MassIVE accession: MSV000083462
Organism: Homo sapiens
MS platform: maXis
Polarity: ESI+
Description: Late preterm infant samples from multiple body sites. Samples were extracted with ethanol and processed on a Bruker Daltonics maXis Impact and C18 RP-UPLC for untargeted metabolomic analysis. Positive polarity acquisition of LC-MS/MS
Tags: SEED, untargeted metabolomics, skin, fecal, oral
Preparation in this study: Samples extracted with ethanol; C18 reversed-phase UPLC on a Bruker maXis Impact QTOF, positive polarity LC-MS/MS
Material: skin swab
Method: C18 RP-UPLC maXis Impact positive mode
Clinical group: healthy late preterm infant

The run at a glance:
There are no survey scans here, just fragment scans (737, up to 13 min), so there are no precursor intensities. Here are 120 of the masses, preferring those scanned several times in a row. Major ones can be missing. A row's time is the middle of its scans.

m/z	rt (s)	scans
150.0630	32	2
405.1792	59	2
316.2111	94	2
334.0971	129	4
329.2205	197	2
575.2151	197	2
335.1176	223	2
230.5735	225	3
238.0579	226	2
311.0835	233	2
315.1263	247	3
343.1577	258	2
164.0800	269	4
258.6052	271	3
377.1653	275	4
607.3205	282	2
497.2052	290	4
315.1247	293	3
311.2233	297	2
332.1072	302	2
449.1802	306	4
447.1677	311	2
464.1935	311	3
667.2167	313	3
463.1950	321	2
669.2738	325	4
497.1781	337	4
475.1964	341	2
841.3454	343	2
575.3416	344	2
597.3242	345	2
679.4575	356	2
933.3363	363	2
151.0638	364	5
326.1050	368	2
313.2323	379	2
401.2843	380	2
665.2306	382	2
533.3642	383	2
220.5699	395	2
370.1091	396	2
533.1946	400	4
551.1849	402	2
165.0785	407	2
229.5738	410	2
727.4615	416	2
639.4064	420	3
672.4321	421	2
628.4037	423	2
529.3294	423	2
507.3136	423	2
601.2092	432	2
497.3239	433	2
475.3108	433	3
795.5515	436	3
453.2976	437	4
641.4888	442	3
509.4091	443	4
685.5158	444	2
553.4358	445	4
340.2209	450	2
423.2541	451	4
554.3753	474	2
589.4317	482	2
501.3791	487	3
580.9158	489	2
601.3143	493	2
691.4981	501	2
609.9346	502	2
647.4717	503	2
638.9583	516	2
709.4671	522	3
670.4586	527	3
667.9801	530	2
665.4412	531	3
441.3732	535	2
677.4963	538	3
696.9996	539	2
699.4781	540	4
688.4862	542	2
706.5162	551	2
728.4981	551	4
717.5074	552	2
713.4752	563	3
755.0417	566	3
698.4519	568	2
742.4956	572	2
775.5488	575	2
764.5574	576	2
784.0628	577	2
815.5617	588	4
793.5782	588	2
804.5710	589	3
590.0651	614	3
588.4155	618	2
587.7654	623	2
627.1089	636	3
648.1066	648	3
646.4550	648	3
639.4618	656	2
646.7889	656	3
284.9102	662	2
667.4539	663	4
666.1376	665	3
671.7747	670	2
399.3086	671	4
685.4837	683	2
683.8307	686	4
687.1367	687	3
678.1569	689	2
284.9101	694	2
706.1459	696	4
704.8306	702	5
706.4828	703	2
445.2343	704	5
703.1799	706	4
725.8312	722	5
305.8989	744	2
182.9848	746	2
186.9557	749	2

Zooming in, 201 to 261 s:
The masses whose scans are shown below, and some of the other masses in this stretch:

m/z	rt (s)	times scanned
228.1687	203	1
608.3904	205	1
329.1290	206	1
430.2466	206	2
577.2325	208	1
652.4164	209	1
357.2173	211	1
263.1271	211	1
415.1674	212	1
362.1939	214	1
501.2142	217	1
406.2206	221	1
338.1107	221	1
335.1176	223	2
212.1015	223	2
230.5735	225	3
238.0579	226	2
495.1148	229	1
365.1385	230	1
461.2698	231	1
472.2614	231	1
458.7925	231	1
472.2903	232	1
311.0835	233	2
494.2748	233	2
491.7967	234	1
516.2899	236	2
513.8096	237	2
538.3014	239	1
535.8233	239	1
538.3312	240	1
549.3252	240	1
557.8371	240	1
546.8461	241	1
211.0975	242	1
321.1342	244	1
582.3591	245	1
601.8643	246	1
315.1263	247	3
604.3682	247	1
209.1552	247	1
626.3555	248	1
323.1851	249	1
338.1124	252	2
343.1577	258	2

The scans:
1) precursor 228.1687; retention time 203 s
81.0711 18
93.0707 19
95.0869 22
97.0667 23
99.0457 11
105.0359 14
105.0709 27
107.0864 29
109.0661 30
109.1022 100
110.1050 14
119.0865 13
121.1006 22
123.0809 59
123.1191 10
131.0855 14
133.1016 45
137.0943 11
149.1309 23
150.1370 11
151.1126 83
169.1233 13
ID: Likely formula C13H22O3 ([M+H]+, ion C13H23O3+). The selected precursor is its M+1 isotope peak. Confidence 0.74.

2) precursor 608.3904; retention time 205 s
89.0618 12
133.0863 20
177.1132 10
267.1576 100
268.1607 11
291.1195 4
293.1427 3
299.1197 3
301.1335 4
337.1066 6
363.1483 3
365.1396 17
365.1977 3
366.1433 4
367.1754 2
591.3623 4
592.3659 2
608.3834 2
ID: Tentatively HO-PEG13-OH, OCCOCCOCCOCCOCCOCCOCCOCCOCCOCCOCCOCCOCCO (C26H54O14, [M+NH4]+). Confidence 0.69. Likely class: Organooxygen compounds.
Peak formulas, by exact mass: 89.0618 = C4H9O2+; 133.0863 = C6H13O3+; 177.1132 = C8H17O4+; 267.1576 = C15H23O4+; 608.3834 = C26H58NO14+ (precursor)
Candidates for C26H54O14 [M+NH4]+, with the chance of each: HO-PEG13-OH, OCCOCCOCCOCCOCCOCCOCCOCCOCCOCCOCCOCCOCCO: 69%; none of these: 31%

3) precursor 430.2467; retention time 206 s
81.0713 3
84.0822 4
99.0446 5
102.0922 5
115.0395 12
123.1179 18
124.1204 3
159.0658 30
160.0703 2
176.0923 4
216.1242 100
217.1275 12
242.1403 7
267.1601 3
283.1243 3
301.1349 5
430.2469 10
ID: [M+H]+ of C21H35NO8, probably COC(=O)CCC(=O)OCCN1C(C)(C)CC(OC(=O)CCC(=O)OC)CC1(C)C. Confidence 0.78. Likely class: Carboxylic acids and derivatives.
Peak formulas, by exact mass: 99.0446 = C5H7O2+; 102.0922 = C5H12NO+; 115.0395 = C5H7O3+ (*C(=O)CCC(=O)OC); 123.1179 = C9H15+; 159.0658 = C7H11O4+ (*CCOC(=O)CCC(=O)OC); 216.1242 = C10H18NO4+; 242.1403 = C12H20NO4+; 430.2469 = C21H36NO8+ (precursor)
Candidates for C21H35NO8 [M+H]+, with the chance of each: COC(=O)CCC(=O)OCCN1C(C)(C)CC(OC(=O)CCC(=O)OC)CC1(C)C: 78%; none of these: 22%

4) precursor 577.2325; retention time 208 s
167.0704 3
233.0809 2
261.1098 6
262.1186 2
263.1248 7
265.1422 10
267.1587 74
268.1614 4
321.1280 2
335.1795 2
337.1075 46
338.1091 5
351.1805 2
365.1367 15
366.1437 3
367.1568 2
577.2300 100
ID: Ion formula probably C27H38NaO12+. Confidence 0.58.
Peak formulas, by exact mass: 263.1248 = C13H20NaO4+; 365.1367 = C20H22NaO5+; 577.2300 = C27H38NaO12+ (precursor)
Candidates for C27H38O12 [M+Na]+, with the chance of each: Ssioriside, COc1cc(CC(CO)C(COC2OCC(O)C(O)C2O)Cc2cc(OC)c(O)c(OC)c2)cc(OC)c1O: 44%; none of these: 56%

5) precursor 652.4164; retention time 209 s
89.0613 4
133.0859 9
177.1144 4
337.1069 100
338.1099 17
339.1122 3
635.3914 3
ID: Ion formula probably C28H62NO15+.

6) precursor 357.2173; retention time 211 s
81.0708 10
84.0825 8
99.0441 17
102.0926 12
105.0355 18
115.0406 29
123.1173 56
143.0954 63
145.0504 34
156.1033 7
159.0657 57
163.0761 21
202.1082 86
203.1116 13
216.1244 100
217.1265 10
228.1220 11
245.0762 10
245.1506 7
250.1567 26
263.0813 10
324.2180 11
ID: Low-mass fragments fit 84.0825 C5H10N+, 81.0708 C6H9+. No confident formula. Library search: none.

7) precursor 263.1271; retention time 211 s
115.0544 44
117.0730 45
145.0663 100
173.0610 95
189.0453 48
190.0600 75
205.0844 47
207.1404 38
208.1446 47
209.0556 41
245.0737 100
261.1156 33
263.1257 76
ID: Ion formula probably C15H19O4+. This scan alone may not settle the call.

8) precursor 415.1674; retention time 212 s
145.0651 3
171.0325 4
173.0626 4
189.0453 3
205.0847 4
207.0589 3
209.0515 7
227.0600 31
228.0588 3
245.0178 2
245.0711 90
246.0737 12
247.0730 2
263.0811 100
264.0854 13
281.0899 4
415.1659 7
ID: Ion formula probably C30H23O2+. May be an in-source fragment. Some main peaks are unassigned, so the spectrum may be mixed.

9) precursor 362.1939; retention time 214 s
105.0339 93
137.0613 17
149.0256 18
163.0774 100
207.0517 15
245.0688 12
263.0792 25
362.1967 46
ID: Formula candidates: C20H28NO5+, score 0.19. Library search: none.

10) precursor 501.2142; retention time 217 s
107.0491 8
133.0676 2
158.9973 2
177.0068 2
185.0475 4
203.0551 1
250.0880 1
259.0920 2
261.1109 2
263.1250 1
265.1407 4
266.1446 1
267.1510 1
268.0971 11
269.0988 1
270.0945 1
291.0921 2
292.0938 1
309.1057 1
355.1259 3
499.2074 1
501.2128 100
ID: Probably not a sample metabolite as such: calcium adduct ion, CaC18H39NO12+. Confidence 0.57.

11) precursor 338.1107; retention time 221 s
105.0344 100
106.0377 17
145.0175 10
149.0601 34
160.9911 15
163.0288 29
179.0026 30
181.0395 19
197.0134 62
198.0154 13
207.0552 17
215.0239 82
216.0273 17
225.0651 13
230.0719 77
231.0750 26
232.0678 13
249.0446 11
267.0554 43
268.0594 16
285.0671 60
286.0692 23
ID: Ion formula probably C18H18NaO5+. The selected precursor is its M+1 isotope peak.

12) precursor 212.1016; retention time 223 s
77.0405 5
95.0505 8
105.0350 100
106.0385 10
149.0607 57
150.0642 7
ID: Tentatively 2-(2-Hydroxyethoxy)ethyl benzoate, O=C(OCCOCCO)c1ccccc1 (C11H14O4, [M+H]+). Confidence 0.62. Likely class: Benzene and substituted derivatives. The selected precursor is its M+1 isotope peak.

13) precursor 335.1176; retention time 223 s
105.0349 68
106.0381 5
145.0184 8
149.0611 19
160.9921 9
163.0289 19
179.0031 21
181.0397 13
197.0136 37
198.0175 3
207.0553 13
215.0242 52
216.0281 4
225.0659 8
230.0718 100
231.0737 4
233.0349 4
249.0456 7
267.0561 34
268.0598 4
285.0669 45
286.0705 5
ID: Reads as metal adduct ion. Confidence 0.66.

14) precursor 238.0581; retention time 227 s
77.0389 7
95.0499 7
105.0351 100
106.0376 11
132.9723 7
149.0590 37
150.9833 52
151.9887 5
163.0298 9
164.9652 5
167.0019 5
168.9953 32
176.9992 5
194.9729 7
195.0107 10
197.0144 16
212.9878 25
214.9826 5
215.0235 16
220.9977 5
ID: Probably not a sample metabolite as such: iron adduct ion, FeC7H20NO2S+. Confidence 0.82.

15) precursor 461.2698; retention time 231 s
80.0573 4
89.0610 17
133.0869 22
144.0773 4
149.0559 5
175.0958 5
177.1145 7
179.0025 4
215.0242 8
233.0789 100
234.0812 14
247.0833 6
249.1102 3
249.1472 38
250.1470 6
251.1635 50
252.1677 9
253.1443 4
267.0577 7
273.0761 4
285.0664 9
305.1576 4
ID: Low-mass fragments fit 89.0610 C4H9O2+. Often a marker: 89.0610 (polyethylene glycol unit); isomers are possible. Formula candidates: C22H41N2O6S+, score 0.09. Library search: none.

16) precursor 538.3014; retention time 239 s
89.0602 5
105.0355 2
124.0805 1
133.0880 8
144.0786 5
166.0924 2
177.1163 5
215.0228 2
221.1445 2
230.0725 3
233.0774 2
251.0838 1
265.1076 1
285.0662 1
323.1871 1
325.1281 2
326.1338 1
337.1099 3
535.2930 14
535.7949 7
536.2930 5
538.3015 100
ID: Ion formula probably C26H45NNaO9+. This ion alone may not settle the call. Confidence 0.53.
Peak formulas, by exact mass: 89.0602 = C4H9O2+; 105.0355 = C7H5O+; 144.0786 = C8H11NNa+; 233.0774 = C11H14NaO4+; 538.3015 = C26H45NNaO9+ (precursor)

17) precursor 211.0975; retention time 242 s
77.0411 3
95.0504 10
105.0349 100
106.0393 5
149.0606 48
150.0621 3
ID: [M+H]+ of C11H14O4, probably 2-(2-Hydroxyethoxy)ethyl benzoate, O=C(OCCOCCO)c1ccccc1. Confidence 0.75. Likely class: Benzene and substituted derivatives.
Peak formulas, by exact mass: 95.0504 = C6H7O+; 105.0349 = C7H5O+ benzoyl; 149.0606 = C9H9O2+ (*CCOC(=O)c1ccccc1)
Candidates for C11H14O4 [M+H]+, with the chance of each: 2-(2-Hydroxyethoxy)ethyl benzoate, O=C(OCCOCCO)c1ccccc1: 75%; none of these: 25%

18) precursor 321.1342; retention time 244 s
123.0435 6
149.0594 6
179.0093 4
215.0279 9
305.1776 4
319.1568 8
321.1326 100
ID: Ion formula probably C17H21O6+. This scan alone may not settle the call.

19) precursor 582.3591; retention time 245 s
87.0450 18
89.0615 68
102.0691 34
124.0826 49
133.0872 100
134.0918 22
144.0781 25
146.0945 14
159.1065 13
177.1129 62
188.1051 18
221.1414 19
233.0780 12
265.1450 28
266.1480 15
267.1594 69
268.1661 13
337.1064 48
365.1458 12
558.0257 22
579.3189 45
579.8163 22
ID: Ion formula probably C38H48NO4+. This ion alone may not settle the call. Confidence 0.68.
Peak formulas, by exact mass: 87.0450 = C4H7O2+; 265.1450 = C15H21O4+; 267.1594 = C15H23O4+

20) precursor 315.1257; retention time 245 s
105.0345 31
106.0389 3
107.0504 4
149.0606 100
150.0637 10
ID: Likely Diethylene glycol dibenzoate, O=C(OCCOCCOC(=O)c1ccccc1)c1ccccc1 or a close isomer (C18H18O5, [M+H]+). Confidence 0.89.
Peak formulas, by exact mass: 105.0345 = C7H5O+; 149.0606 = C9H9O2+
Candidates for C18H18O5 [M+H]+, with the chance of each: Diethylene glycol dibenzoate, O=C(OCCOCCOC(=O)c1ccccc1)c1ccccc1: 48%; none of these: 52%

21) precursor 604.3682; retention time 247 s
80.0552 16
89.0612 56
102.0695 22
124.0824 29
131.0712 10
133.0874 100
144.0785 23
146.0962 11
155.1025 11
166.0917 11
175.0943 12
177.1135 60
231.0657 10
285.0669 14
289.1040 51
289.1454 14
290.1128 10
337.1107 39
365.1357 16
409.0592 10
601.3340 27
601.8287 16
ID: Low-mass fragments fit 89.0612 C4H9O2+. Often a marker: 89.0612 (polyethylene glycol unit); isomers are possible. No confident formula. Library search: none.

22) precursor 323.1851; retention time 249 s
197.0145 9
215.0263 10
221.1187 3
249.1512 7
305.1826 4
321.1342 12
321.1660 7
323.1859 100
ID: Ion formula probably C18H27O5+. This scan alone may not settle the call.

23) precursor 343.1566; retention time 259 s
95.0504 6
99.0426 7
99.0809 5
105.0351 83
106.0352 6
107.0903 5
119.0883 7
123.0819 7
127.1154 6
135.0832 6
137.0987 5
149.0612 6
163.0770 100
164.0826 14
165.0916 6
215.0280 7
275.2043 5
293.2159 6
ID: Tentatively Di(propylene glycol) dibenzoate, CC(COCC(C)OC(=O)c1ccccc1)OC(=O)c1ccccc1 (C20H22O5, [M+H]+). Confidence 0.59. Likely class: Benzene and substituted derivatives.
Peak formulas, by exact mass: 95.0504 = C6H7O+; 99.0426 = C5H7O2+; 99.0809 = C6H11O+; 105.0351 = C7H5O+; 123.0819 = C8H11O+; 149.0612 = C9H9O2+; 163.0770 = C10H11O2+; 165.0916 = C10H13O2+
Candidates for C20H22O5 [M+H]+, with the chance of each: Di(propylene glycol) dibenzoate, CC(COCC(C)OC(=O)c1ccccc1)OC(=O)c1ccccc1: 59%; 2-(2-benzoyloxypropoxy)propyl benzoate, CC(COC(=O)c1ccccc1)OCC(C)OC(=O)c1ccccc1: 11%; 3-(3-benzoyloxypropoxy)propyl benzoate, O=C(OCCCOCCCOC(=O)c1ccccc1)c1ccccc1: 10%; 2-(1-benzoyloxypropan-2-yloxy)propyl benzoate, CC(COC(=O)c1ccccc1)OC(C)COC(=O)c1ccccc1: 9%; none of these: 11%

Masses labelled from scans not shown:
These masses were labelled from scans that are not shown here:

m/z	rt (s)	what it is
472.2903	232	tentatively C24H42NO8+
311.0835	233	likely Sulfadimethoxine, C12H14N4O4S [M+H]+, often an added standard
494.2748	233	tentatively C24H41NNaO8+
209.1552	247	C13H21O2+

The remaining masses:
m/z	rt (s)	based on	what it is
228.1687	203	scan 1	perhaps an isotope peak of C13H23O3+
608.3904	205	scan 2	tentatively HO-PEG13-OH, C26H54O14 [M+NH4]+, usually a lab contaminant
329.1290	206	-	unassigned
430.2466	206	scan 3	likely COC(=O)CCC(=O)OCCN1C(C)(C)CC(OC(=O)CCC(=O)OC)CC1(C)C, C21H35NO8 [M+H]+, usually a lab contaminant
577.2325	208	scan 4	tentatively C27H38NaO12+
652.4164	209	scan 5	tentatively C28H62NO15+
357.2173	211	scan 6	unassigned
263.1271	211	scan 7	tentatively C15H19O4+
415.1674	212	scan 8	tentatively C30H23O2+ (the spectrum may be mixed)
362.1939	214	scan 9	unassigned
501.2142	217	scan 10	probably a calcium adduct ion
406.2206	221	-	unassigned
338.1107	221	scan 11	perhaps an isotope peak of C18H18NaO5+
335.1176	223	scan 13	probably a metal adduct ion
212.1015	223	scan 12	perhaps an isotope peak of C11H15O4+
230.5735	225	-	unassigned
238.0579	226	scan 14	probably an iron adduct ion
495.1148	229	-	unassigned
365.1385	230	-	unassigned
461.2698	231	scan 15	unassigned
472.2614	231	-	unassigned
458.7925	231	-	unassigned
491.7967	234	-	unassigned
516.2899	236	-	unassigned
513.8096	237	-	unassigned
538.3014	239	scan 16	tentatively C26H45NNaO9+
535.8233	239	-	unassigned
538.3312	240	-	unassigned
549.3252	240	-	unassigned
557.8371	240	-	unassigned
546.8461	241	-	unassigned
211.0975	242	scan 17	likely 2-(2-Hydroxyethoxy)ethyl benzoate, C11H14O4 [M+H]+, usually a lab contaminant
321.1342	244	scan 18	tentatively C17H21O6+
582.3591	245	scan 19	tentatively C38H48NO4+
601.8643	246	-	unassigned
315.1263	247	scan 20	likely Diethylene glycol dibenzoate or an isomer, C18H18O5 [M+H]+, usually a lab contaminant
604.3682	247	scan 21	unassigned
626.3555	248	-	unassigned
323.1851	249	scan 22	tentatively C18H27O5+
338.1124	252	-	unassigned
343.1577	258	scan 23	tentatively Di(propylene glycol) dibenzoate, C20H22O5 [M+H]+, usually a lab contaminant